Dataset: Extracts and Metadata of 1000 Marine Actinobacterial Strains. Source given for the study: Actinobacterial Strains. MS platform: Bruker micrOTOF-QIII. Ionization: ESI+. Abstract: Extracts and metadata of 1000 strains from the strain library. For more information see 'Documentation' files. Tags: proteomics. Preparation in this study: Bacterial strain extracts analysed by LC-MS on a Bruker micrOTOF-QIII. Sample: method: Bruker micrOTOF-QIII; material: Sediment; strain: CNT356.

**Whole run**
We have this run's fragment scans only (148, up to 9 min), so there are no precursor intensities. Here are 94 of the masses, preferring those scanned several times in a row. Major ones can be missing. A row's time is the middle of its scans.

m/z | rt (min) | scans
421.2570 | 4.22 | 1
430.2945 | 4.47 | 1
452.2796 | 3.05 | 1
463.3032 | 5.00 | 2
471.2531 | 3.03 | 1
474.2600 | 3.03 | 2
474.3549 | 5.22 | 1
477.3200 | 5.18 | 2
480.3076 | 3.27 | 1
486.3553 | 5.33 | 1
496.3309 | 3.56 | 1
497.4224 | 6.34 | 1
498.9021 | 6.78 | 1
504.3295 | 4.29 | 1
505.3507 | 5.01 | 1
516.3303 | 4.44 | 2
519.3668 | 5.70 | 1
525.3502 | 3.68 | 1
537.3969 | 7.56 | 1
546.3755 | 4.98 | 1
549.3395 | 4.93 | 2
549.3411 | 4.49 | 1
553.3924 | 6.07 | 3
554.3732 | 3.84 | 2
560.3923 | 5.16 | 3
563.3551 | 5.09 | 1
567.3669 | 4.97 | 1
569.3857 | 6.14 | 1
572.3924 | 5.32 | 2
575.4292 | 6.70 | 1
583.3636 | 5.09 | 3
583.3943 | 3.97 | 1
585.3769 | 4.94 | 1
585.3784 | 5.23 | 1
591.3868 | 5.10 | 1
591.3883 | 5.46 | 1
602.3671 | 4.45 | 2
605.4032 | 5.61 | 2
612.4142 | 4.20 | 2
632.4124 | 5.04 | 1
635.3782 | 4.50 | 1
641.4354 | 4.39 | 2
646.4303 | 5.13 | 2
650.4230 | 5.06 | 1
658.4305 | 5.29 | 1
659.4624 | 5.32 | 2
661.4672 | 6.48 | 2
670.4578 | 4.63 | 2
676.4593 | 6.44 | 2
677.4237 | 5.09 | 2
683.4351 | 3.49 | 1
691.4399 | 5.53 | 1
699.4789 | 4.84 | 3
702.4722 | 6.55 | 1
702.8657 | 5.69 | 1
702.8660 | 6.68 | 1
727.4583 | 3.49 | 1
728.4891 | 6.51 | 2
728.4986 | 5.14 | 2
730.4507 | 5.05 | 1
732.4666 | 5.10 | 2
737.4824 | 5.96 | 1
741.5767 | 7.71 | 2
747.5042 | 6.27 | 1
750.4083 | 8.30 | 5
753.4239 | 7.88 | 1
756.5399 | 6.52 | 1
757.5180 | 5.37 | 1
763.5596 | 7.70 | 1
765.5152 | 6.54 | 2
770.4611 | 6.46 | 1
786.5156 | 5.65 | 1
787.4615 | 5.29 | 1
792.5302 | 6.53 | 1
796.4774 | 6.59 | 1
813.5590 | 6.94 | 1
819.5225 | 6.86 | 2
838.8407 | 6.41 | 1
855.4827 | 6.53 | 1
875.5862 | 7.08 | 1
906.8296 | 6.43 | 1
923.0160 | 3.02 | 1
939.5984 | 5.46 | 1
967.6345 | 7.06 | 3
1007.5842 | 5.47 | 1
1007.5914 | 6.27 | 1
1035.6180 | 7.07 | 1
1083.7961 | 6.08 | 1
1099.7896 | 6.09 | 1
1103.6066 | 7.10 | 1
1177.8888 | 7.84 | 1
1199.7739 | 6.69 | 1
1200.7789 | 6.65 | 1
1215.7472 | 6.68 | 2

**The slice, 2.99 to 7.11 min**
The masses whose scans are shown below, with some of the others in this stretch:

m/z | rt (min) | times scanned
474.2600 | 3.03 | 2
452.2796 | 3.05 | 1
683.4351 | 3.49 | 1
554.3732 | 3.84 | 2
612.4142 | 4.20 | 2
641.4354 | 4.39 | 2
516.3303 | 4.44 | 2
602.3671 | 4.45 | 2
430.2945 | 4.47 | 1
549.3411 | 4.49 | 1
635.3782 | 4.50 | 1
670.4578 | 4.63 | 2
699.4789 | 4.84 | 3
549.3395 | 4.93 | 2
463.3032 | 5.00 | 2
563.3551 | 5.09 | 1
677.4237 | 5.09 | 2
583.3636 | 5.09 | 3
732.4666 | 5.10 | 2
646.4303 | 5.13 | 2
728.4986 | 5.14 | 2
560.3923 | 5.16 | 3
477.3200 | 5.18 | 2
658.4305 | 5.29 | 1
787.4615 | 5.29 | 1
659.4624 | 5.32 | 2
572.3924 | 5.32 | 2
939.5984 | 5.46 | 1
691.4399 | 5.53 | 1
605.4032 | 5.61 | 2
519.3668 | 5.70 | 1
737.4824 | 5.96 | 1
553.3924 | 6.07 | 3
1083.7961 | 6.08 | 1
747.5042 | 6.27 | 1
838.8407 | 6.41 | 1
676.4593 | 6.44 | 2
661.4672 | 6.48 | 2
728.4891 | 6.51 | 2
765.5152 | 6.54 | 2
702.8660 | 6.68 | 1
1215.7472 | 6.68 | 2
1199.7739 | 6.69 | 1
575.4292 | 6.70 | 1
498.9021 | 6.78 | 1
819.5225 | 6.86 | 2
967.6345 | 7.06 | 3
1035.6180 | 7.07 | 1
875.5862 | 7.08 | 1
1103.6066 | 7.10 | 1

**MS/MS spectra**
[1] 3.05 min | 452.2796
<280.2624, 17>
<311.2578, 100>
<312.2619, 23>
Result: Ion C21H43NO7P+, likely [M+H]+ of C21H42NO7P; structure open. Confidence 0.99. Likely class: Glycerophospholipids.
Annotated peaks: 280.2624 = C18H34NO+ | 311.2578 = C19H35O3+

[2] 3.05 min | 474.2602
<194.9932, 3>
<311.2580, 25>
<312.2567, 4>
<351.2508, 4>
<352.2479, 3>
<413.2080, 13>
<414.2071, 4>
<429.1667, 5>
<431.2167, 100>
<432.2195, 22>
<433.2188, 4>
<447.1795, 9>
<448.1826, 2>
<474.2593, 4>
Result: Appears at about the same time as scan 1, and together they fit one molecule, C21H42NO7P, as [M+H]+ there and [M+Na]+ here. A weak lead: LPE 16:1, C21H42NO7P, [M+Na]+. Confidence 0.51.
Annotated peaks: 413.2080 = C19H35NaO6P+ | 431.2167 = C19H37NaO7P+ | 474.2593 = precursor

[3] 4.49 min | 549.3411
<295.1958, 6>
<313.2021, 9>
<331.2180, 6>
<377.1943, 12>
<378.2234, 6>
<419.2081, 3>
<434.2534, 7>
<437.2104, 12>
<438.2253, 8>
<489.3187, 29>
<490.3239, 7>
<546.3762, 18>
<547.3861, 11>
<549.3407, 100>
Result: Ion formula probably C29H50NaO8+. Confidence 0.51.
Annotated peaks: 377.1943 = C19H30NaO6+ | 419.2081 = C21H32NaO7+ | 437.2104 = C21H34NaO8+ | 489.3187 = C27H46NaO6+ | 549.3407 = precursor

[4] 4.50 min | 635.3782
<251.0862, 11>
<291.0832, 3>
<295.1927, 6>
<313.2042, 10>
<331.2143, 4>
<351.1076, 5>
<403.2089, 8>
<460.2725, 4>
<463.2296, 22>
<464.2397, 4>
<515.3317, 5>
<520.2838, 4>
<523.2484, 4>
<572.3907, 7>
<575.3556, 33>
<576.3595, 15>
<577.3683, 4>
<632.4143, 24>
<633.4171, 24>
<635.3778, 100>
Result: Ion C33H56NaO10+, likely [M+Na]+ of C33H56O10; structure open. Confidence 0.80.
Annotated peaks: 295.1927 = C17H27O4+ | 313.2042 = C17H29O5+ | 331.2143 = C17H31O6+ | 351.1076 = C15H20NaO8+ | 403.2089 = C21H32NaO6+ | 463.2296 = C23H36NaO8+ | 523.2484 = C25H40NaO10+ | 575.3556 = C31H52NaO8+ | 635.3778 = precursor

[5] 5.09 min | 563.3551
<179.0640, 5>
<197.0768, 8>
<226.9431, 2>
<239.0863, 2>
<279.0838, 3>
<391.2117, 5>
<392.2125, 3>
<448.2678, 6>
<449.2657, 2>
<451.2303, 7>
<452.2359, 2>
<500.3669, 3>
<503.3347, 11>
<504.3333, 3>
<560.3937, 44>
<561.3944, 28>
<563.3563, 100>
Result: Ion formula probably C30H52NaO8+.

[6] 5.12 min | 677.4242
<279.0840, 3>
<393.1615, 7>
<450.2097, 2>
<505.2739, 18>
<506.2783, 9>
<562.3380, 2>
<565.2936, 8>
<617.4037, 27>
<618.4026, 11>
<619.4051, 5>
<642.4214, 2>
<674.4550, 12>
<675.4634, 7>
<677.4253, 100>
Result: Ion formula probably C36H62NaO10+. Confidence 0.66.
Annotated peaks: 505.2739 = C26H42NaO8+ | 565.2936 = C28H46NaO10+ | 677.4253 = precursor

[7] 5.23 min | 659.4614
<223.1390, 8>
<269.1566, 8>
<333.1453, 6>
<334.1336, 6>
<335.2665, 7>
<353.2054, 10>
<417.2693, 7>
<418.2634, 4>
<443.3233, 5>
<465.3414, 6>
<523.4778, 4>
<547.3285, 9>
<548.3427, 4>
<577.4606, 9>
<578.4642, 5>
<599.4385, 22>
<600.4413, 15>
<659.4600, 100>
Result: Ion formula probably C36H64N2NaO7+. The call may need more than this one scan. Confidence 0.50.
Annotated peaks: 465.3414 = C28H46N2NaO2+ | 599.4385 = C34H60N2NaO5+ | 659.4600 = precursor

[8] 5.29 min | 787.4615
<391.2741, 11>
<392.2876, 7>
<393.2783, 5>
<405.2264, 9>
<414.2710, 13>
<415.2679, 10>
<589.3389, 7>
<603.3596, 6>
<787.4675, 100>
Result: Ion formula probably C42H68NaO12+. Confidence 0.68.
Annotated peaks: 603.3596 = C34H51O9+ | 787.4675 = precursor

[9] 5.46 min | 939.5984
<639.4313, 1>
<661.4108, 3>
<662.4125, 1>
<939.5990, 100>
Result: Likely CC(C)(C)c1cc(CCC(=O)OCC(CO)(COC(=O)CCc2cc(C(C)(C)C)c(O)c(C(C)(C)C)c2)COC(=O)CCc2cc(C(C)(C)C)c(O)c(C(C)(C)C)c2)cc(C(C)(C)C)c1O (C56H84O10, [M+Na]+). Confidence 0.70.
Candidates for C56H84O10 [M+Na]+, with the chance of each: CC(C)(C)c1cc(CCC(=O)OCC(CO)(COC(=O)CCc2cc(C(C)(C)C)c(O)c(C(C)(C)C)c2)COC(=O)CCc2cc(C(C)(C)C)c(O)c(C(C)(C)C)c2)cc(C(C)(C)C)c1O 0.70 | none of these 0.30

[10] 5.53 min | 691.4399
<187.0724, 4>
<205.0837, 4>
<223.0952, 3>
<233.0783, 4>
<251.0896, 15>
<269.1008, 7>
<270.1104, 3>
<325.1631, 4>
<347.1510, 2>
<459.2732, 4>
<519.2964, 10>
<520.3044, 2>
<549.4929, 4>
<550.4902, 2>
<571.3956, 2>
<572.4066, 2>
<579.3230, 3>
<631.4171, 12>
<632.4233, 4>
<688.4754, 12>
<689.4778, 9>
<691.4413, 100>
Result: Ion formula probably C37H64NaO10+. Confidence 0.58.
Annotated peaks: 187.0724 = C10H12NaO2+ | 347.1510 = C19H23O6+ | 459.2732 = C25H40NaO6+ | 519.2964 = C27H44NaO8+ | 631.4171 = C35H60NaO8+ | 691.4413 = precursor

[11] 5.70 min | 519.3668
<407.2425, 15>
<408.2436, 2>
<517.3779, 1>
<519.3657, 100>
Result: Ion C29H52NaO6+, likely [M+Na]+ of C29H52O6; structure open. Confidence 0.82.
Annotated peaks: 407.2425 = C21H36NaO6+ | 519.3657 = precursor

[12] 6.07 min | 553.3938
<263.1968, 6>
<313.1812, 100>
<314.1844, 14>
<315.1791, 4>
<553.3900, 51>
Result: Ion C30H58NaO5S+, likely [M+Na]+ of C30H58O5S; structure open. Confidence 0.71.
Annotated peaks: 263.1968 = C15H28NaO2+ | 553.3900 = precursor
Candidates for C30H58O5S [M+Na]+, with the chance of each: Didodecyl 3,3'-sulphinylbispropionate, CCCCCCCCCCCCOC(=O)CC[S+]([O-])CCC(=O)OCCCCCCCCCCCC 0.37 | none of these 0.63

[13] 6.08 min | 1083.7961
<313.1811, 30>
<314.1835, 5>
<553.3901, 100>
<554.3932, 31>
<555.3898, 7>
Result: Comes out with scan 12, and together they fit one molecule, C30H58O5S, as [M+Na]+ there and [2M+Na]+ here. Without that clue: Ion formula probably C66H108NaO10+. This ion alone may not settle the call. Much of the strong signal is not assigned to this ion.

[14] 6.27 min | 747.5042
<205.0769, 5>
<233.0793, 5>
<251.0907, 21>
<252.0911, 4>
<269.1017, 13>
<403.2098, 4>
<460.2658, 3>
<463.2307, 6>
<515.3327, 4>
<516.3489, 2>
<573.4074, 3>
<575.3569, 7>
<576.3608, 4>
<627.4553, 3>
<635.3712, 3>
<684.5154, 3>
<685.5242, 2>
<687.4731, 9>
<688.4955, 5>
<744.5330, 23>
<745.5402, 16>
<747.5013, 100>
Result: Ion formula probably C41H72NaO10+. Confidence 0.63.
Annotated peaks: 463.2307 = C23H36NaO8+ | 515.3327 = C29H48NaO6+ | 573.4074 = C33H58NaO6+ | 575.3569 = C31H52NaO8+ | 635.3712 = C33H56NaO10+ | 687.4731 = C39H68NaO8+ | 747.5013 = precursor

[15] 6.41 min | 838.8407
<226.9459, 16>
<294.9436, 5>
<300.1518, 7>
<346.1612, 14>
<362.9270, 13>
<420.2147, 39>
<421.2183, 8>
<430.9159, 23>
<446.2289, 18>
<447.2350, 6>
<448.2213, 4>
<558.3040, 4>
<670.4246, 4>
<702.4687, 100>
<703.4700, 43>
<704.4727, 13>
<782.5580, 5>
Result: Reads as salt cluster ion. This scan alone may not settle the call. Confidence 0.88.

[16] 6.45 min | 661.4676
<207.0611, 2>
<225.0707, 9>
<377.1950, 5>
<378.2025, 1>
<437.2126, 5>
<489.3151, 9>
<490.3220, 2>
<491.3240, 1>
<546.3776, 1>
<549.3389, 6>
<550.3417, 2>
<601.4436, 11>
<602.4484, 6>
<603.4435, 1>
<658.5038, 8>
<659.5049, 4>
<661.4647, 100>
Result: Ion C37H66NaO8+, likely [M+Na]+ of C37H66O8; structure open. Confidence 0.86.
Annotated peaks: 207.0611 = C9H12NaO4+ | 377.1950 = C19H30NaO6+ | 437.2126 = C21H34NaO8+ | 489.3151 = C27H46NaO6+ | 549.3389 = C29H50NaO8+ | 601.4436 = C35H62NaO6+ | 661.4647 = precursor

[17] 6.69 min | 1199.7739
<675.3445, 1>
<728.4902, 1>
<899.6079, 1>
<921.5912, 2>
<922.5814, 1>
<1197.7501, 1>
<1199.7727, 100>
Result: Likely Antioxidant 1010, CC(C)(C)c1cc(CCC(=O)OCC(COC(=O)CCc2cc(C(C)(C)C)c(O)c(C(C)(C)C)c2)(COC(=O)CCc2cc(C(C)(C)C)c(O)c(C(C)(C)C)c2)COC(=O)CCc2cc(C(C)(C)C)c(O)c(C(C)(C)C)c2)cc(C(C)(C)C)c1O (C73H108O12, [M+Na]+). Confidence 0.71.
Candidates for C73H108O12 [M+Na]+, with the chance of each: Antioxidant 1010, CC(C)(C)c1cc(CCC(=O)OCC(COC(=O)CCc2cc(C(C)(C)C)c(O)c(C(C)(C)C)c2)(COC(=O)CCc2cc(C(C)(C)C)c(O)c(C(C)(C)C)c2)COC(=O)CCc2cc(C(C)(C)C)c(O)c(C(C)(C)C)c2)cc(C(C)(C)C)c1O 0.71 | none of these 0.29

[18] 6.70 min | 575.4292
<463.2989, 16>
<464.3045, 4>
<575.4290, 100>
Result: Ion C33H60NaO6+, likely [M+Na]+ of C33H60O6; structure open. Confidence 0.77.
Annotated peaks: 463.2989 = C25H44NaO6+ | 575.4290 = precursor
Candidates for C33H60O6 [M+Na]+, with the chance of each: tris(2-ethylhexyl) cyclohexane-1,2,4-tricarboxylate, CCCCC(CC)COC(=O)C1CCC(C(=O)OCC(CC)CCCC)C(C(=O)OCC(CC)CCCC)C1 0.30 | tris(2-ethylhexyl) cyclohexane-1,3,5-tricarboxylate, CCCCC(CC)COC(=O)C1CC(C(=O)OCC(CC)CCCC)CC(C(=O)OCC(CC)CCCC)C1 0.10 | tris(2-ethylhexyl) cyclohexane-1,2,3-tricarboxylate, CCCCC(CC)COC(=O)C1CCCC(C(=O)OCC(CC)CCCC)C1C(=O)OCC(CC)CCCC 0.04 | tris(6-methylheptyl) cyclohexane-1,2,4-tricarboxylate, CC(C)CCCCCOC(=O)C1CCC(C(=O)OCCCCCC(C)C)C(C(=O)OCCCCCC(C)C)C1 0.03 | none of these 0.53

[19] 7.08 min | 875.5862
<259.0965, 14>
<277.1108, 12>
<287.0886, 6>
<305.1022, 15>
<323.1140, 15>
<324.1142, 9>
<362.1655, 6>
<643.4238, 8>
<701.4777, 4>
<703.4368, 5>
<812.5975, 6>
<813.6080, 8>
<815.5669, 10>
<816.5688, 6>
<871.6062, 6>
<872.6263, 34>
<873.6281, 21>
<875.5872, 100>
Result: Ion formula probably C48H84NaO12+. Confidence 0.57.
Annotated peaks: 643.4238 = C36H60NaO8+ | 703.4368 = C38H64NaO10+ | 875.5872 = precursor

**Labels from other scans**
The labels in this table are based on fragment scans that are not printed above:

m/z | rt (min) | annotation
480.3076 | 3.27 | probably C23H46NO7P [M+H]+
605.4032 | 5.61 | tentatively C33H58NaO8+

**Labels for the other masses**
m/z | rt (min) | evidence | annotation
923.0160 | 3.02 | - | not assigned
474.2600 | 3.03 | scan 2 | tentatively LPE 16:1, C21H42NO7P [M+Na]+
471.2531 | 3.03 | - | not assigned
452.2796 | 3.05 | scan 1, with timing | probably [M+H]+ of the molecule that gives 474.2600 (tentatively LPE 16:1)
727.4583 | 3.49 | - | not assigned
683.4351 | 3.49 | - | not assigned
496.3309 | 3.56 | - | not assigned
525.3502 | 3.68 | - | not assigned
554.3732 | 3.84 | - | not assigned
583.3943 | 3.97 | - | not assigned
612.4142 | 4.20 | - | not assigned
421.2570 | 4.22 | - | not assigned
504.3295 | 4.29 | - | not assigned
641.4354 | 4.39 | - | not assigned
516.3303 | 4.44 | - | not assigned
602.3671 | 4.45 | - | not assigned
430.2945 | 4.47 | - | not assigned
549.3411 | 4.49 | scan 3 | tentatively C29H50NaO8+
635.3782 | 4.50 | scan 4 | probably C33H56O10 [M+Na]+
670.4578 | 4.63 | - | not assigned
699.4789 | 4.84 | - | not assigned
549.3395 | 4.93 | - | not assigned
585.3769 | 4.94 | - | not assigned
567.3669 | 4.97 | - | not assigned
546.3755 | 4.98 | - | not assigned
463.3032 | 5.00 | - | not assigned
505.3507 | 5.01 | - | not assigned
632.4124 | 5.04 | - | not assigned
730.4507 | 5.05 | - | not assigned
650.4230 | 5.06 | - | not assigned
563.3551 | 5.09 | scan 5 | tentatively C30H52NaO8+
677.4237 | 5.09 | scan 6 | tentatively C36H62NaO10+
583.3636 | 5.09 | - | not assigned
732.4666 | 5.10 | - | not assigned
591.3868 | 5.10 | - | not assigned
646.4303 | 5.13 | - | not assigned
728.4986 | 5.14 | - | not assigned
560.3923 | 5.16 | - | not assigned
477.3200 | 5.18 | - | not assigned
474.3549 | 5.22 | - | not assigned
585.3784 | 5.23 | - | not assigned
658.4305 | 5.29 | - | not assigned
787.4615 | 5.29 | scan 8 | tentatively C42H68NaO12+
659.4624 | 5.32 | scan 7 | tentatively C36H64N2NaO7+
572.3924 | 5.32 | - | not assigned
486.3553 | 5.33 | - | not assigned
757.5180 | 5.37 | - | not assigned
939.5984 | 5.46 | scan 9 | likely CC(C)(C)c1cc(CCC(=O)OCC(CO)(COC(=O)CCc2cc(C(C)(C)C)c(O)c(C(C)(C)C)c2)COC(=O)CCc2cc(C(C)(C)C)c(O)c(C(C)(C)C)c2)cc(C(C)(C)C)c1O, C56H84O10 [M+Na]+, usually a lab contaminant
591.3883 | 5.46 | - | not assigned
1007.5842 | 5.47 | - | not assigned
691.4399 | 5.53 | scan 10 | tentatively C37H64NaO10+
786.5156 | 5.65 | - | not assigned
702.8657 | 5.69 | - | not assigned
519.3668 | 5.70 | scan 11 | probably C29H52O6 [M+Na]+
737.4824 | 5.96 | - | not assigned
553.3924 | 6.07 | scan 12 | probably C30H58O5S [M+Na]+
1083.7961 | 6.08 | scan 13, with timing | tentatively C66H108NaO10+ (the spectrum may be mixed), though it may just be [2M+Na]+ of the molecule that gives 553.3924 (C30H58O5S)
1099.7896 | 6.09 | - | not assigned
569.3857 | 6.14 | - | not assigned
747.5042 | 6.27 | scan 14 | tentatively C41H72NaO10+
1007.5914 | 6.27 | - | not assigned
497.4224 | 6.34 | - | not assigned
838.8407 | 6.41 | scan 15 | probably a salt cluster ion
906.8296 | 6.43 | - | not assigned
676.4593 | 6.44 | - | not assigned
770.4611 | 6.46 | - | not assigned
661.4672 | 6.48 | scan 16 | probably C37H66O8 [M+Na]+
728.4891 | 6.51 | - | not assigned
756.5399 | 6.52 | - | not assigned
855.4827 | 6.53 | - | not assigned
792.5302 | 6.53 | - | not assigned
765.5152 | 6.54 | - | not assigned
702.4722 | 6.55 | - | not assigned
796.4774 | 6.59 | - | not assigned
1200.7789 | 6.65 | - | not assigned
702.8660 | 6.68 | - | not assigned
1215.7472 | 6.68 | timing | probably [M+K]+ of the molecule that gives 1199.7739 (likely Antioxidant 1010), usually a lab contaminant
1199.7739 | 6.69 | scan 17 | likely Antioxidant 1010, C73H108O12 [M+Na]+, usually a lab contaminant
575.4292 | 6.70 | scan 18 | probably C33H60O6 [M+Na]+
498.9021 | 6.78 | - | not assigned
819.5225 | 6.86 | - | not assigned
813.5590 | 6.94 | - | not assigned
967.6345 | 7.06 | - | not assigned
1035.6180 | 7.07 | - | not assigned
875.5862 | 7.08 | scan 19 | tentatively C48H84NaO12+
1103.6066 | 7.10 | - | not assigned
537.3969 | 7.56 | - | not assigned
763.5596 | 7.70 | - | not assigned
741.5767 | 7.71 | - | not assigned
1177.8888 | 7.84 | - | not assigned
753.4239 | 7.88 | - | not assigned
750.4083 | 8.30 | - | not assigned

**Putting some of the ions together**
- At 3.03 min, 2 masses probably come from one molecule, tentatively LPE 16:1 (C21H42NO7P): 474.2600 [M+Na]+ and 452.2796 [M+H]+.
- At 6.69 min, 2 masses probably come from one molecule, likely Antioxidant 1010 (C73H108O12), usually a lab contaminant: 1199.7739 [M+Na]+ and 1215.7472 [M+K]+.